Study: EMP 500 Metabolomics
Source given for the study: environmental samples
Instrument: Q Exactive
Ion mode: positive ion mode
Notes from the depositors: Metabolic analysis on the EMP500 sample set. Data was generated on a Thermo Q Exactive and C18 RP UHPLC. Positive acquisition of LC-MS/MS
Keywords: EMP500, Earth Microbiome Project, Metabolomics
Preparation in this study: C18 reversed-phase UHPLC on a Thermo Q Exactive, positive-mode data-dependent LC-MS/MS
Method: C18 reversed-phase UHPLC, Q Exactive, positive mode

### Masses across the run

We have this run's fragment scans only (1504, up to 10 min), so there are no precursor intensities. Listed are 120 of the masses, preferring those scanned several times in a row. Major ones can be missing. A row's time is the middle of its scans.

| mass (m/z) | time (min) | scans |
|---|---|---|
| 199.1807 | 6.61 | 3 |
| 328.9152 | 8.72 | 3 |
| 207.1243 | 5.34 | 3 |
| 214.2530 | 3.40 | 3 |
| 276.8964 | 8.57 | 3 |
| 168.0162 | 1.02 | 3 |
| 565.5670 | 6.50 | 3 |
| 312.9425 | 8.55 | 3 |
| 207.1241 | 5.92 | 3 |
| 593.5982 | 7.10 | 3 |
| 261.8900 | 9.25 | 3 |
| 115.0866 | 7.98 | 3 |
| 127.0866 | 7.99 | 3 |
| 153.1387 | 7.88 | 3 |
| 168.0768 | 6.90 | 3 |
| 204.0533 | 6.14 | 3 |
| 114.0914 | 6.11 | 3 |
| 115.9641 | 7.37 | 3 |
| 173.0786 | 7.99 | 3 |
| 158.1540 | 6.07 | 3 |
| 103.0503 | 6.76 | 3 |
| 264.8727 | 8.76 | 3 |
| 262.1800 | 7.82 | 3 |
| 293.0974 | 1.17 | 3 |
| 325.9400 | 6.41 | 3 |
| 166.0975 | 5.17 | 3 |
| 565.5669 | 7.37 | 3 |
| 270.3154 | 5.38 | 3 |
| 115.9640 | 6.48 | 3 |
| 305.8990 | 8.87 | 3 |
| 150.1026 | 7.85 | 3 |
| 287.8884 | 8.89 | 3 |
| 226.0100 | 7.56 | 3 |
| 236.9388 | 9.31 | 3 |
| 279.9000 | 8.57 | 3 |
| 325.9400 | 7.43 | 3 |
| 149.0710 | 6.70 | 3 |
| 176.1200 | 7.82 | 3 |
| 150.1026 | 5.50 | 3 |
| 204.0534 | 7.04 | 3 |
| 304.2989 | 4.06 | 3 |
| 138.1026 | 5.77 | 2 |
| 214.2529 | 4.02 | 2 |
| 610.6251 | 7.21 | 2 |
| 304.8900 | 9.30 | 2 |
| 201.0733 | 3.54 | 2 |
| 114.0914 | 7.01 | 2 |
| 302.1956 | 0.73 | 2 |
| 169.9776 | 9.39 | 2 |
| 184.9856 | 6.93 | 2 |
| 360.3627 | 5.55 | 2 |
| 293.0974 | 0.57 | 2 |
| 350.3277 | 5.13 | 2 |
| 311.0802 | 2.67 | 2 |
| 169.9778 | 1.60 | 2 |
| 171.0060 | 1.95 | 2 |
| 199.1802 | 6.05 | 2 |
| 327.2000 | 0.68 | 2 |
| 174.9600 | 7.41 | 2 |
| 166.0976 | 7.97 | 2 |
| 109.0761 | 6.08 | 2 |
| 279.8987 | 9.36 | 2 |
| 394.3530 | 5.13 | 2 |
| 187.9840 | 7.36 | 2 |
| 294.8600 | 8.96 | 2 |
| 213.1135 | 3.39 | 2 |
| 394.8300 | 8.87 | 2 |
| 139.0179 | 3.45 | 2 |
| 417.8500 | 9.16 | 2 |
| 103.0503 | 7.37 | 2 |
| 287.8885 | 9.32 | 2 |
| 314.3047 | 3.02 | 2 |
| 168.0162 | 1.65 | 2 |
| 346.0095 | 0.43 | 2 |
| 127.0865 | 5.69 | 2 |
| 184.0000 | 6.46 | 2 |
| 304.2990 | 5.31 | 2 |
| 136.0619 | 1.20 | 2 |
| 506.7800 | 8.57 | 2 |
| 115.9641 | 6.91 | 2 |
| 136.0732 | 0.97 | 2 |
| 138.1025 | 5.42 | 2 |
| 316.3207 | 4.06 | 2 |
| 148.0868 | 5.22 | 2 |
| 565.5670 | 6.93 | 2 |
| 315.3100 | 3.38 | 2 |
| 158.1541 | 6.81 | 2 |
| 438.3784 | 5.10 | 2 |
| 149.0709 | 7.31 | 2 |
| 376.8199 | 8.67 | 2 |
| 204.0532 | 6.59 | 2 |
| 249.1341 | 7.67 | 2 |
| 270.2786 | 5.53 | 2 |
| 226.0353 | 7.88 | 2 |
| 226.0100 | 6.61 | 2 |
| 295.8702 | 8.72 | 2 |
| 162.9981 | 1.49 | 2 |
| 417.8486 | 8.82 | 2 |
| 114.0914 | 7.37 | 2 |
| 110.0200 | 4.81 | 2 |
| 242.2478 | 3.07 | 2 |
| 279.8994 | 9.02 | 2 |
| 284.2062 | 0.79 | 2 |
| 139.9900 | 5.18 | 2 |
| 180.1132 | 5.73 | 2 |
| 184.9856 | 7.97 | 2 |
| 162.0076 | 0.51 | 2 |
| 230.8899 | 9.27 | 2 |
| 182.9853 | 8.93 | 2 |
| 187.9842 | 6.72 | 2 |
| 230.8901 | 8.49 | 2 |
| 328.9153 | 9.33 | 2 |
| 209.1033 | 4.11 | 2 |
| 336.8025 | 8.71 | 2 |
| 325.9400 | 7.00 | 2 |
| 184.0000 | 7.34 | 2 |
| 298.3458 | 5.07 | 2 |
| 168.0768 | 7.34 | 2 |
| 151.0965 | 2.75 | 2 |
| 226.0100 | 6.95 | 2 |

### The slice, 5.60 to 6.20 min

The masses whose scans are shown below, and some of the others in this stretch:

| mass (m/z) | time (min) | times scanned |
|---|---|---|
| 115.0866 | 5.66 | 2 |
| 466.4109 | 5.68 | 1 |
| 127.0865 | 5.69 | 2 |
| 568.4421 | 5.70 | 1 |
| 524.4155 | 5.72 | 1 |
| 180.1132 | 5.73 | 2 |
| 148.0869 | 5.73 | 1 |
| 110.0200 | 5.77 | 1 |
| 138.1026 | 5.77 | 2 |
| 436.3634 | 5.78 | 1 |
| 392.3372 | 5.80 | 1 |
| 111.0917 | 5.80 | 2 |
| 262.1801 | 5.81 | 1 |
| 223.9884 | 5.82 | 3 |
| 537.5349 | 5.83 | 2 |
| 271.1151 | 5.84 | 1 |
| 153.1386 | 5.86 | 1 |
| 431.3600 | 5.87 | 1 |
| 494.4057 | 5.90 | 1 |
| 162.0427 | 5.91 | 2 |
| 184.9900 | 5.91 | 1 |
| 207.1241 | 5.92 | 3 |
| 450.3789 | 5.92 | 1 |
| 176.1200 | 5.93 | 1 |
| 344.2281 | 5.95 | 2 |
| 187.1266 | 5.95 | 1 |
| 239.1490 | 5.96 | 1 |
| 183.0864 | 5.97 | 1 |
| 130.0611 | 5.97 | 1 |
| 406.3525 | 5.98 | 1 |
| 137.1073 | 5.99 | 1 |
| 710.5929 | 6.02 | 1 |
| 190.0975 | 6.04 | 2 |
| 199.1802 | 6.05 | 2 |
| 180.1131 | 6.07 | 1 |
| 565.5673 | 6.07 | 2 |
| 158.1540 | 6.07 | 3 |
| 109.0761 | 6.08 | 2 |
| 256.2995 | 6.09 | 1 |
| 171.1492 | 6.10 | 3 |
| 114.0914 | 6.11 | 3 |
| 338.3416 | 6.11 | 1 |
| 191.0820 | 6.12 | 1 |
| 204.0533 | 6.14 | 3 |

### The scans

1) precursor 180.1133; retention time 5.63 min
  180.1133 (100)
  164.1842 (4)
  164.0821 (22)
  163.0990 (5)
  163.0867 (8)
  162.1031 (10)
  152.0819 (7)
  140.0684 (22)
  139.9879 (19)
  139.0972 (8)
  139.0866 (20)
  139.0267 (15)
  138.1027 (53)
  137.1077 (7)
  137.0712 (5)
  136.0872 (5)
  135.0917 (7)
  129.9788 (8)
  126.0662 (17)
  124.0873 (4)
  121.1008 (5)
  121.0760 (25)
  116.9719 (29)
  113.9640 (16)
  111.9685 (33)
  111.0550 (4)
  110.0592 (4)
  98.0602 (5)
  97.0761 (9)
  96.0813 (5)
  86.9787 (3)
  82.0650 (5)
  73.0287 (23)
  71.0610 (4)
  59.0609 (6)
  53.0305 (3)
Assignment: Tentative composition C9H14N3O+. This scan alone may not settle the call. Confidence 0.73.
Annotated peaks:
59.0609: C2H7N2+
71.0610: C3H7N2+
82.0650: C5H8N+ (C4H6N2O lost)
96.0813: C6H10N+ (C3H4N2O lost)
97.0761: C5H9N2+ (C4H5NO lost)
98.0602: C5H8NO+ (C4H6N2 lost)
110.0592: C6H8NO+ (C3H6N2 lost)
111.0550: C5H7N2O+ (C4H7N lost)
121.0760: C7H9N2+ (C2H5NO lost)
124.0873: C6H10N3+ (C3H4O lost)
126.0662: C5H8N3O+ (C4H6 lost)
135.0917: C8H11N2+ (CH3NO lost)
136.0872: C7H10N3+ (C2H4O lost)
137.0712: C7H9N2O+ (C2H5N lost)
137.1077: C8H13N2+ (HNCO lost)
138.1027: C7H12N3+ (C2H2O lost)
139.0866: C7H11N2O+ (C2H3N lost)
152.0819: C7H10N3O+ (C2H4 lost)
162.1031: C9H12N3+ (H2O lost)
163.0867: C9H11N2O+ (NH3 lost)
164.0821: C8H10N3O+ (CH4 lost)
180.1133: C9H14N3O+ (precursor)

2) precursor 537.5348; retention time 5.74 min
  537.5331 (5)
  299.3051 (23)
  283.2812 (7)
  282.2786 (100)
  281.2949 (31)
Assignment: [M+H]+ of C34H68N2O2; a weak lead is N-[2-(hexadecanoylamino)ethyl]hexadecanamide, CCCCCCCCCCCCCCCC(=O)NCCNC(=O)CCCCCCCCCCCCCCC or something close to it. Confidence 0.68. Class: Fatty Acyls.
Annotated peaks:
281.2949: C18H37N2+
282.2786: C18H36NO+
299.3051: C18H39N2O+
537.5331: C34H69N2O2+ (precursor)

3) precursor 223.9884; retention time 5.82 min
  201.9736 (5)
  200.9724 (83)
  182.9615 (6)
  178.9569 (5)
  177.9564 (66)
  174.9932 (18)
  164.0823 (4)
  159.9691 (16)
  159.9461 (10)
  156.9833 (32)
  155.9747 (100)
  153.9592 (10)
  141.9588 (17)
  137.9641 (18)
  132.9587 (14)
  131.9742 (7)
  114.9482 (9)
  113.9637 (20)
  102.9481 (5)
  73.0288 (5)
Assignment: Likely inorganic or metal-containing ion. Confidence 0.80.

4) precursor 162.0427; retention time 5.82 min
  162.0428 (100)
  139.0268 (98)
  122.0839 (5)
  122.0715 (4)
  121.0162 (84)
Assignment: Reads as calcium adduct ion (CaC2H10N4O2+). Confidence 0.67.

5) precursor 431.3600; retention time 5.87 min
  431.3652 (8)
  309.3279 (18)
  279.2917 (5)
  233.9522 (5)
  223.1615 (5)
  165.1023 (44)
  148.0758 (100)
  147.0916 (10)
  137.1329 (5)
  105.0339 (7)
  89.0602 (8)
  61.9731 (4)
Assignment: Low-mass fragments fit 165.1023 C9H13N2O+, 147.0916 C9H11N2+, 89.0602 C4H9O2+. No formula scored well. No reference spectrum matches.

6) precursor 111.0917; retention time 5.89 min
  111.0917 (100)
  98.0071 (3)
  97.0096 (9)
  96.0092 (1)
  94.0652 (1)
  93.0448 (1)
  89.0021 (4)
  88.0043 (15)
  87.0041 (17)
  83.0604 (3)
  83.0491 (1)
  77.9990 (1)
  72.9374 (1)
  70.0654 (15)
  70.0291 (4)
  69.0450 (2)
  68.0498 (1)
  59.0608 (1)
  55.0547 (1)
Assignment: The ion is C6H11N2+. This scan alone may not settle the call.

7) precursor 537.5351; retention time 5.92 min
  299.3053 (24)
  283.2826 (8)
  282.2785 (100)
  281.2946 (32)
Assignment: [M+H]+ of C34H68N2O2; a weak lead is N-[2-(hexadecanoylamino)ethyl]hexadecanamide, CCCCCCCCCCCCCCCC(=O)NCCNC(=O)CCCCCCCCCCCCCCC or something close to it. Confidence 0.68. Class: Fatty Acyls.
Annotated peaks:
281.2946: C18H37N2+
282.2785: C18H36NO+
299.3053: C18H39N2O+

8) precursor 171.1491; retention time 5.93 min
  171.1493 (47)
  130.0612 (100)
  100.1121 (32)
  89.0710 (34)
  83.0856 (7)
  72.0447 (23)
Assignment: C9H19N2O+; most likely C9H18N2O as [M+H]+. No structure assigned.

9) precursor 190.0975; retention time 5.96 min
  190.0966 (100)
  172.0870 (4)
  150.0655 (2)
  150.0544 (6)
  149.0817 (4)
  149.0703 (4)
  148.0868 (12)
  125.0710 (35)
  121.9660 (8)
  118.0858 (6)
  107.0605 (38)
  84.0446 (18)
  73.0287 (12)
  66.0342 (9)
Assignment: C10H12N3O+; most likely C10H11N3O as [M+H]+. No structure assigned. Confidence 0.71.
Candidates for C10H11N3O [M+H]+, with the chance of each:
Cc1cc(C)n2c(=O)cc(C)nc2n1 (in silico): 12%
other: 88%
Annotated peaks:
66.0342: C4H4N+
84.0446: C4H6NO+
107.0605: C6H7N2+ (C4H5NO lost)
125.0710: C6H9N2O+ (C4H3N lost)
148.0868: C8H10N3+ (C2H2O lost)
149.0703: C8H9N2O+ (C2H3N lost)
150.0655: C7H8N3O+ (C3H4 lost)
172.0870: C10H10N3+ (H2O lost)
190.0966: C10H12N3O+ (precursor)

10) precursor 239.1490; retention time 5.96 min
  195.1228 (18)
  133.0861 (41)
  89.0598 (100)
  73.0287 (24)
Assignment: Likely pentaethylene glycol, OCCOCCOCCOCCOCCO (C10H22O6, [M+H]+). Confidence 0.87. Class: Organooxygen compounds.
Candidates for C10H22O6 [M+H]+, with the chance of each:
pentaethylene glycol, OCCOCCOCCOCCOCCO: 87%
other: 13%
Annotated peaks:
73.0287: C3H5O2+
89.0598: C4H9O2+
133.0861: C6H13O3+
195.1228: C8H19O5+ (C2H4O lost)

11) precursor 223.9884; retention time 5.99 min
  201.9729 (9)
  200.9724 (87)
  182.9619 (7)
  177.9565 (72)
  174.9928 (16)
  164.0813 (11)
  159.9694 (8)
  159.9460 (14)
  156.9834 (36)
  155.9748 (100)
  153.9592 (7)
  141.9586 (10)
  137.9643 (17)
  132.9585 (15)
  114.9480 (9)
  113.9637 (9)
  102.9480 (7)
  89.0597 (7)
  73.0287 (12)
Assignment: Likely inorganic or metal-containing ion. Confidence 0.80.

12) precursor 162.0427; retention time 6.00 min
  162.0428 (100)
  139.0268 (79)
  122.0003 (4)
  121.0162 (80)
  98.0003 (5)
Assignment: Reads as calcium adduct ion (CaC2H10N4O2+). Confidence 0.67.

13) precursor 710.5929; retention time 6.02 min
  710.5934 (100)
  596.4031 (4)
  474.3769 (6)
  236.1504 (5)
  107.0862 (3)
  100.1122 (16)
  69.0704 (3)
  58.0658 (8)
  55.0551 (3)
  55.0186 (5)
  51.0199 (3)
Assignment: Tentative composition C42H80NO7+. Confidence 0.52.
Annotated peaks:
55.0186: C3H3O+
55.0551: C4H7+
58.0658: C3H8N+
69.0704: C5H9+
100.1122: C6H14N+
107.0862: C8H11+
236.1504: C10H22NO5+
710.5934: C42H80NO7+ (precursor)

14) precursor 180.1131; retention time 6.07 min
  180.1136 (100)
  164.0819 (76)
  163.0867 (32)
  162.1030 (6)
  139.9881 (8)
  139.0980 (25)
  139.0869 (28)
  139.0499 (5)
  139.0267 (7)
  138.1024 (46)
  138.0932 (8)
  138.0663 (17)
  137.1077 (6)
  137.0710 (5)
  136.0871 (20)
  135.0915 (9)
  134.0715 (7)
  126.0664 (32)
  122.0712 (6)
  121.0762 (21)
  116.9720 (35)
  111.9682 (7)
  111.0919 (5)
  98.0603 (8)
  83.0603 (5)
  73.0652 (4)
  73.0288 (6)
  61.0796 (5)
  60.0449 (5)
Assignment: Tentative composition C9H14N3O+. Confidence 0.81.
Annotated peaks:
60.0449: C2H6NO+
73.0652: C4H9O+
83.0603: C4H7N2+ (C5H7NO lost)
98.0603: C5H8NO+ (C4H6N2 lost)
111.0919: C6H11N2+ (C3H3NO lost)
121.0762: C7H9N2+ (C2H5NO lost)
122.0712: C6H8N3+ (C3H6O lost)
126.0664: C5H8N3O+ (C4H6 lost)
134.0715: C7H8N3+ (C2H6O lost)
135.0915: C8H11N2+ (CH3NO lost)
136.0871: C7H10N3+ (C2H4O lost)
137.0710: C7H9N2O+ (C2H5N lost)
137.1077: C8H13N2+ (HNCO lost)
138.0663: C6H8N3O+ (C3H6 lost)
138.1024: C7H12N3+ (C2H2O lost)
139.0869: C7H11N2O+ (C2H3N lost)
162.1030: C9H12N3+ (H2O lost)
163.0867: C9H11N2O+ (NH3 lost)
164.0819: C8H10N3O+ (CH4 lost)
180.1136: C9H14N3O+ (precursor)

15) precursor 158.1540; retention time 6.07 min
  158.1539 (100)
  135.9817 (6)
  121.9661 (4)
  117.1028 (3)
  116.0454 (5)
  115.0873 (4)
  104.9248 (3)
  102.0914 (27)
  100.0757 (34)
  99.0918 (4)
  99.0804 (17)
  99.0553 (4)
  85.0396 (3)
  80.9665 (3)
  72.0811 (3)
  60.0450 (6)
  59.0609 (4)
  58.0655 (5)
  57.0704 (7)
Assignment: C9H20NO+; most likely C9H19NO as [M+H]+. No structure assigned. Confidence 0.71.
Candidates, with the chance of each:
4-(tert-butylamino)pentan-2-one, CC(=O)CC(C)NC(C)(C)C as [M+H]+: 5%
trimethyl-(4-methyl-2-oxopentyl)azanium, CC(C)CC(=O)C[N+](C)(C)C as [M]+: 5%
other: 90%
Annotated peaks:
57.0704: C4H9+
58.0655: C3H8N+
60.0450: C2H6NO+ (C7H14 lost)
72.0811: C4H10N+ (C5H10O lost)
99.0804: C6H11O+ (C3H9N lost)
100.0757: C5H10NO+ (C4H10 lost)
102.0914: C5H12NO+ (C4H8 lost)
158.1539: C9H20NO+ (precursor)

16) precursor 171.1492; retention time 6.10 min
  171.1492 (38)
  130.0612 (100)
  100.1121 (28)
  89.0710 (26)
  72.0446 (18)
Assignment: C9H19N2O+; most likely C9H18N2O as [M+H]+. No structure assigned.

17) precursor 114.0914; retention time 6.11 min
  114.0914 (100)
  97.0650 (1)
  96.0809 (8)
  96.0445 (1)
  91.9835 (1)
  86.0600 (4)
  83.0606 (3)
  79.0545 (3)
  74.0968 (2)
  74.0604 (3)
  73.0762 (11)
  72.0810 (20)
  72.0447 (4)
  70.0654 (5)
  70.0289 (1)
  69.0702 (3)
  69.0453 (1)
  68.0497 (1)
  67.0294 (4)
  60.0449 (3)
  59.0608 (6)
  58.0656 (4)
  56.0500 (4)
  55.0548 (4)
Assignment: C6H12NO+; most likely C6H11NO as [M+H]+. No structure assigned. Confidence 0.77.
Candidates for C6H11NO [M+H]+, with the chance of each:
Caprolactam, OC1=NCCCCC1: 22%
3-iminohexan-2-one, CCCC(=N)C(C)=O: 7%
4-iminohexan-2-one, CCC(=N)CC(C)=O: 4%
other: 67%
Annotated peaks:
55.0548: C4H7+ (C2H5NO lost)
56.0500: C3H6N+ (C3H6O lost)
58.0656: C3H8N+ (C3H4O lost)
60.0449: C2H6NO+ (C4H6 lost)
68.0497: C4H6N+ (C2H6O lost)
69.0702: C5H9+ (CH3NO lost)
70.0289: C3H4NO+ (C3H8 lost)
70.0654: C4H8N+ (C2H4O lost)
72.0447: C3H6NO+ (C3H6 lost)
72.0810: C4H10N+ (C2H2O lost)
74.0604: C3H8NO+ (C3H4 lost)
79.0545: C6H7+ (H2O + NH3 lost)
86.0600: C4H8NO+ (C2H4 lost)
96.0809: C6H10N+ (H2O lost)
97.0650: C6H9O+ (NH3 lost)
114.0914: C6H12NO+ (precursor)

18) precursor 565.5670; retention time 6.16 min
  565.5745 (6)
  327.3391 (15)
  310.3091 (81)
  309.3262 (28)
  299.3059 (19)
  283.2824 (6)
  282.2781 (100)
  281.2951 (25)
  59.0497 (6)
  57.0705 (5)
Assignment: [M+H]+ of C36H72N2O2; probably N-[2-(hexadecanoylamino)ethyl]octadecanamide, CCCCCCCCCCCCCCCCCC(=O)NCCNC(=O)CCCCCCCCCCCCCCC or a near isomer. Confidence 0.73. Class: Fatty Acyls.
Annotated peaks:
57.0705: C4H9+
59.0497: C3H7O+
281.2951: C18H37N2+
282.2781: C18H36NO+
299.3059: C18H39N2O+
309.3262: C20H41N2+

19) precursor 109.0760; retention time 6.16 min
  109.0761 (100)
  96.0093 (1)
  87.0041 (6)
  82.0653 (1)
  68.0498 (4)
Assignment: Tentative composition C6H9N2+.

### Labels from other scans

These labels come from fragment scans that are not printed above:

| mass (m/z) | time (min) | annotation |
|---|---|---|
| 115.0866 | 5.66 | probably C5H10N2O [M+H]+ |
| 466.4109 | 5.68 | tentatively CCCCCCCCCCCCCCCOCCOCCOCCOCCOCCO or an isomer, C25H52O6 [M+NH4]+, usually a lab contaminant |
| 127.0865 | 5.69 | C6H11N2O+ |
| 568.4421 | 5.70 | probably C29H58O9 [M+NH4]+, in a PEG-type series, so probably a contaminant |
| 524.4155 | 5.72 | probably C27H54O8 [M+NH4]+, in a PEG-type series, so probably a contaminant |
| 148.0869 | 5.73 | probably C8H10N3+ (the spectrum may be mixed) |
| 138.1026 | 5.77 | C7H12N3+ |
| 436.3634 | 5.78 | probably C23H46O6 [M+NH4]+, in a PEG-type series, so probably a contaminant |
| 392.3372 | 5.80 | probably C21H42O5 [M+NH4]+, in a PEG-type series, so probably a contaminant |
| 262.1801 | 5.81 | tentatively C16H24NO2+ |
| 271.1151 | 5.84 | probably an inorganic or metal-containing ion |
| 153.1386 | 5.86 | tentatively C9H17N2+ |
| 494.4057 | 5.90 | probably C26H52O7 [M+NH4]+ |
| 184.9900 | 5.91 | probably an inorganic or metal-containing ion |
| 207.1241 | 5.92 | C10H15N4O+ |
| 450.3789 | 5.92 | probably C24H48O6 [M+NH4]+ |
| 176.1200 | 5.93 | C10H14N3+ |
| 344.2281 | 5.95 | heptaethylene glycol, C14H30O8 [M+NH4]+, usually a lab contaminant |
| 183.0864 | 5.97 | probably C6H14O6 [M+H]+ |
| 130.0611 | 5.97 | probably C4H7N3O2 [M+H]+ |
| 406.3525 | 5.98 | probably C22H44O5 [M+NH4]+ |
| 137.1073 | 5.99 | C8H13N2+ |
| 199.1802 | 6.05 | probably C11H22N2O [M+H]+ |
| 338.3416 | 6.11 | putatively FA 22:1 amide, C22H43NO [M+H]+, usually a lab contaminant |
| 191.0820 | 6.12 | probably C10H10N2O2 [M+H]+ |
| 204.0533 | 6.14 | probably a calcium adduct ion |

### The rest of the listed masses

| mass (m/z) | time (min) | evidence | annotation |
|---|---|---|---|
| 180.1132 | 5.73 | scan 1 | tentatively C9H14N3O+ |
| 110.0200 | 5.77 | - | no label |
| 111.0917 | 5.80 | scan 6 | probably C6H11N2+ |
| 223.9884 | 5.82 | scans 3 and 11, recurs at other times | probably an inorganic or metal-containing ion (perhaps background, or a peak's tail) |
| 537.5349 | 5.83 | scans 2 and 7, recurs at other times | tentatively N-[2-(hexadecanoylamino)ethyl]hexadecanamide or an isomer, C34H68N2O2 [M+H]+, usually a lab contaminant (perhaps background, or a peak's tail) |
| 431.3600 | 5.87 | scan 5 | no label |
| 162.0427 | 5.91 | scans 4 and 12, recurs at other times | probably a calcium adduct ion (perhaps background, or a peak's tail) |
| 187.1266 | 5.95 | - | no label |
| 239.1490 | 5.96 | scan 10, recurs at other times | likely pentaethylene glycol, C10H22O6 [M+H]+, usually a lab contaminant (perhaps background, or a peak's tail) |
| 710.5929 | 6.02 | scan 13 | tentatively C42H80NO7+ |
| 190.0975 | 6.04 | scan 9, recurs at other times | probably C10H11N3O [M+H]+ (perhaps background, or a peak's tail) |
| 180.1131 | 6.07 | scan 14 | tentatively C9H14N3O+ |
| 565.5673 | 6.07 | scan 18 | likely N-[2-(hexadecanoylamino)ethyl]octadecanamide or an isomer, C36H72N2O2 [M+H]+, usually a lab contaminant |
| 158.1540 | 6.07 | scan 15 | probably C9H19NO [M+H]+ |
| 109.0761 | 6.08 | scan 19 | tentatively C6H9N2+ |
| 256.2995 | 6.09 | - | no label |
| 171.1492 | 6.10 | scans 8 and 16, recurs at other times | probably C9H18N2O [M+H]+ (perhaps background, or a peak's tail) |
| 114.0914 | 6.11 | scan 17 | probably C6H11NO [M+H]+ |